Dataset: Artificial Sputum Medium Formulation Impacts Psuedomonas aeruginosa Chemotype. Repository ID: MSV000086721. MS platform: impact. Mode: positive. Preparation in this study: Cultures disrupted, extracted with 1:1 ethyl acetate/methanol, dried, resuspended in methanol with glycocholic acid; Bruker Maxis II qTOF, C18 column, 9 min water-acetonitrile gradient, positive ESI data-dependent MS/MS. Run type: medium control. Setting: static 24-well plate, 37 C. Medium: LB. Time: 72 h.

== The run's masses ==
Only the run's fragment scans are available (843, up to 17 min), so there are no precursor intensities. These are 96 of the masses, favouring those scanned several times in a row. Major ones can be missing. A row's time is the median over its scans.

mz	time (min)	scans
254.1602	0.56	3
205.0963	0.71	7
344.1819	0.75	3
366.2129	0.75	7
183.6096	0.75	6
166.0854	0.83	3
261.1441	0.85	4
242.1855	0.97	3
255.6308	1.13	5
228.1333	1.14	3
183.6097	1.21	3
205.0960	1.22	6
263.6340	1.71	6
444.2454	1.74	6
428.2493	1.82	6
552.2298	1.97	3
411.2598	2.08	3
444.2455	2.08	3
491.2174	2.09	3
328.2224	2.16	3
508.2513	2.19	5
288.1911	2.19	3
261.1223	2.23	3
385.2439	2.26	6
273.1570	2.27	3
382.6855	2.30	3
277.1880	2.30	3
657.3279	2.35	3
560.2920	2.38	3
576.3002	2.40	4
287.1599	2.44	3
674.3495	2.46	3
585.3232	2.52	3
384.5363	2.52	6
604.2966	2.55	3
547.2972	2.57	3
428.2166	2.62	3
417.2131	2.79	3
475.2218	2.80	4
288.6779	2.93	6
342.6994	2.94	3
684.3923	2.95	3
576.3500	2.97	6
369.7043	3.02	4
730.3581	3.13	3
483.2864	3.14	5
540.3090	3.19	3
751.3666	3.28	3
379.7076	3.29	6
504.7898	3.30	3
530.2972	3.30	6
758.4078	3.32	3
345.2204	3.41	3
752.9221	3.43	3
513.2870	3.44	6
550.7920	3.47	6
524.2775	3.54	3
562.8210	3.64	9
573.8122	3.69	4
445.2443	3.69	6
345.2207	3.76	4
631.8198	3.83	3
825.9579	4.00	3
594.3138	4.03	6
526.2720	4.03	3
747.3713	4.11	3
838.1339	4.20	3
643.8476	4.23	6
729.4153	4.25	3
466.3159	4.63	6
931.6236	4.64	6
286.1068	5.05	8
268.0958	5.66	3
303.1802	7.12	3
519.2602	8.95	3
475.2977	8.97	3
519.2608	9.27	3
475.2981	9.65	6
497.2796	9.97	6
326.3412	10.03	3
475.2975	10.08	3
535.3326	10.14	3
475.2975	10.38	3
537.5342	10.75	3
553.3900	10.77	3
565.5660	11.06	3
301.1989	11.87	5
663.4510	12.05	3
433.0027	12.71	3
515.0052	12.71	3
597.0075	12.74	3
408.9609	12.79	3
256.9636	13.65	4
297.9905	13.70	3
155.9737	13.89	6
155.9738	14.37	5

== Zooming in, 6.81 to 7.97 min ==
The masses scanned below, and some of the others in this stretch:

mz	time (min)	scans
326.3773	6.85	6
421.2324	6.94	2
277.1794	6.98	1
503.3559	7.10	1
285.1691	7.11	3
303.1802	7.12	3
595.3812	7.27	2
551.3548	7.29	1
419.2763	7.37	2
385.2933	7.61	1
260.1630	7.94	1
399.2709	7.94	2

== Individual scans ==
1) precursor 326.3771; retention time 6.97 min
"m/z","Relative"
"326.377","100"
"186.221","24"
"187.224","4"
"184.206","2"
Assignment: [M]+ of C22H48N; probably Didecyl-dimethylammonium, CCCCCCCCCC[N+](C)(C)CCCCCCCCCC or a near isomer. Confidence 0.81. Class: Organonitrogen compounds.
Peaks: m/z 326.377 C22H48N+ (precursor) | m/z 186.221 C12H28N+ | m/z 184.206 C12H26N+

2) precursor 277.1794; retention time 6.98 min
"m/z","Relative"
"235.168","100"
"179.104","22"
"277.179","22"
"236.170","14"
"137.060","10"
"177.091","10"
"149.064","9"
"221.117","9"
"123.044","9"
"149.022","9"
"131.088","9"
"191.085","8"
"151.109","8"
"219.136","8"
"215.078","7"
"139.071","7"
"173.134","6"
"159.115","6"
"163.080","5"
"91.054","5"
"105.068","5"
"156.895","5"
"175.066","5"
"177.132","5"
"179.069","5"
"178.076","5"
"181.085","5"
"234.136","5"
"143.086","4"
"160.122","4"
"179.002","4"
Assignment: Likely formula C17H24O3 ([M+H]+, ion C17H25O3+). Confidence 0.73.
Peaks: m/z 277.179 C17H25O3+ (precursor) | m/z 235.168 C15H23O2+ (loss of C2H2O) | m/z 221.117 C13H17O3+ (loss of C4H8) | m/z 219.136 C14H19O2+ (loss of C3H6O) | m/z 181.085 C10H13O3+ (loss of C7H12) | m/z 179.069 C10H11O3+ (loss of C7H14) | m/z 177.091 C11H13O2+ | m/z 149.022 C8H5O3+ | m/z 143.086 C11H11+ | m/z 137.060 C8H9O2+ | m/z 123.044 C7H7O2+ | m/z 91.054 C7H7+

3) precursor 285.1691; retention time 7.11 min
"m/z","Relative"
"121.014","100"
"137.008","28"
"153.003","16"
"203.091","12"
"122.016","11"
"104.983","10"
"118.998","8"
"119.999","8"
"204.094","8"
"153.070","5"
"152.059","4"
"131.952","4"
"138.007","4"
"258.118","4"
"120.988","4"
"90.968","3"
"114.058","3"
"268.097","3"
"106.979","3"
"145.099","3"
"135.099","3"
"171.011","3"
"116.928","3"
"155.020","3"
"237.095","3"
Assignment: Ranked ion formulas (unconfirmed): C15H25O5+, score 0.28.

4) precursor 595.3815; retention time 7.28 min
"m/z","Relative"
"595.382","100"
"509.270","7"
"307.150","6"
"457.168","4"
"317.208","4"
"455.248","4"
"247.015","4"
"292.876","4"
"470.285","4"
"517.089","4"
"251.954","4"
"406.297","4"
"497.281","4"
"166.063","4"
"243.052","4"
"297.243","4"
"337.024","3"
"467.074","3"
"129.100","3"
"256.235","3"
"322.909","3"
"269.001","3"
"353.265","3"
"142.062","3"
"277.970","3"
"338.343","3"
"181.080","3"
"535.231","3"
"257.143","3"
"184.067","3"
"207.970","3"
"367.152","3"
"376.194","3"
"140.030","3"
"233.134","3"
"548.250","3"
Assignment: Tentative composition C31H56NaO9+. This ion alone may not settle the call.

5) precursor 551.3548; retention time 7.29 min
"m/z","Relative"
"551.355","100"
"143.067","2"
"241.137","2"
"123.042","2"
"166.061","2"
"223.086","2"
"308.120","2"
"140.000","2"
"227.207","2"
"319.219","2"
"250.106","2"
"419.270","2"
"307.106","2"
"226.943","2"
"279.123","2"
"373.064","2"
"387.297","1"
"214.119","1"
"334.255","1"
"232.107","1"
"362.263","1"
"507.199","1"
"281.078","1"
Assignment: Tentative composition C29H52NaO8+. This ion alone may not settle the call.

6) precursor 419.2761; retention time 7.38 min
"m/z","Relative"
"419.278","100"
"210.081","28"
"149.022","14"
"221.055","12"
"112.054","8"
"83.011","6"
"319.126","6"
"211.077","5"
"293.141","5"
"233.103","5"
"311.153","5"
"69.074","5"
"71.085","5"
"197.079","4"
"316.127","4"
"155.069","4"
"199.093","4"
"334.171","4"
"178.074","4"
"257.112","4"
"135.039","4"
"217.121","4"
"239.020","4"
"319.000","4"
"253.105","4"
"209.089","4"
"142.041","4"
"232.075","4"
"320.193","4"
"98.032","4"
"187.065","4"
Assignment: Tentative composition C23H40NaO5+.

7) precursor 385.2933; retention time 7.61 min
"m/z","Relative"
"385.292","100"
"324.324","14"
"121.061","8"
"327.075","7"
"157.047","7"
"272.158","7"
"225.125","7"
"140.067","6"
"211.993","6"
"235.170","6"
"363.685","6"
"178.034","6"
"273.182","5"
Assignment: Tentative composition C22H41O5+. This scan alone may not settle the call.

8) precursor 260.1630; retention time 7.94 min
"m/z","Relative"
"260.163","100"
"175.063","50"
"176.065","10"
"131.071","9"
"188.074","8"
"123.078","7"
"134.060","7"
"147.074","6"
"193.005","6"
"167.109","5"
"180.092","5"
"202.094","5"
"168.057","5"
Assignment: Likely formula C16H21NO2 ([M+H]+, ion C16H22NO2+). Confidence 0.82.
Possible structures for C16H21NO2 [M+H]+ (probability): 0.31 2-heptyl-3-hydroxy-4(1H)-Quinolone, CCCCCCCc1nc2ccccc2c(O)c1O | 0.69 not listed
Peaks: m/z 260.163 C16H22NO2+ (precursor) | m/z 134.060 C8H8NO+

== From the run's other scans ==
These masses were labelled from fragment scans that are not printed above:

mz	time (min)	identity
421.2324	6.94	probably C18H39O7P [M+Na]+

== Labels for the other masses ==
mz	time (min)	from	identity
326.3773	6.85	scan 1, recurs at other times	likely Didecyl-dimethylammonium or an isomer, C22H48N [M]+, usually a lab contaminant (perhaps background, or a peak's tail)
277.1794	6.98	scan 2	probably C17H24O3 [M+H]+
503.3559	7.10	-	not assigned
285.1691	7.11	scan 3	not assigned
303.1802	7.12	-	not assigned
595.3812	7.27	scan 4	tentatively C31H56NaO9+
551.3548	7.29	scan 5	tentatively C29H52NaO8+
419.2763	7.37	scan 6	tentatively C23H40NaO5+
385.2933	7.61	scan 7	tentatively C22H41O5+
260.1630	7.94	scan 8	probably C16H21NO2 [M+H]+
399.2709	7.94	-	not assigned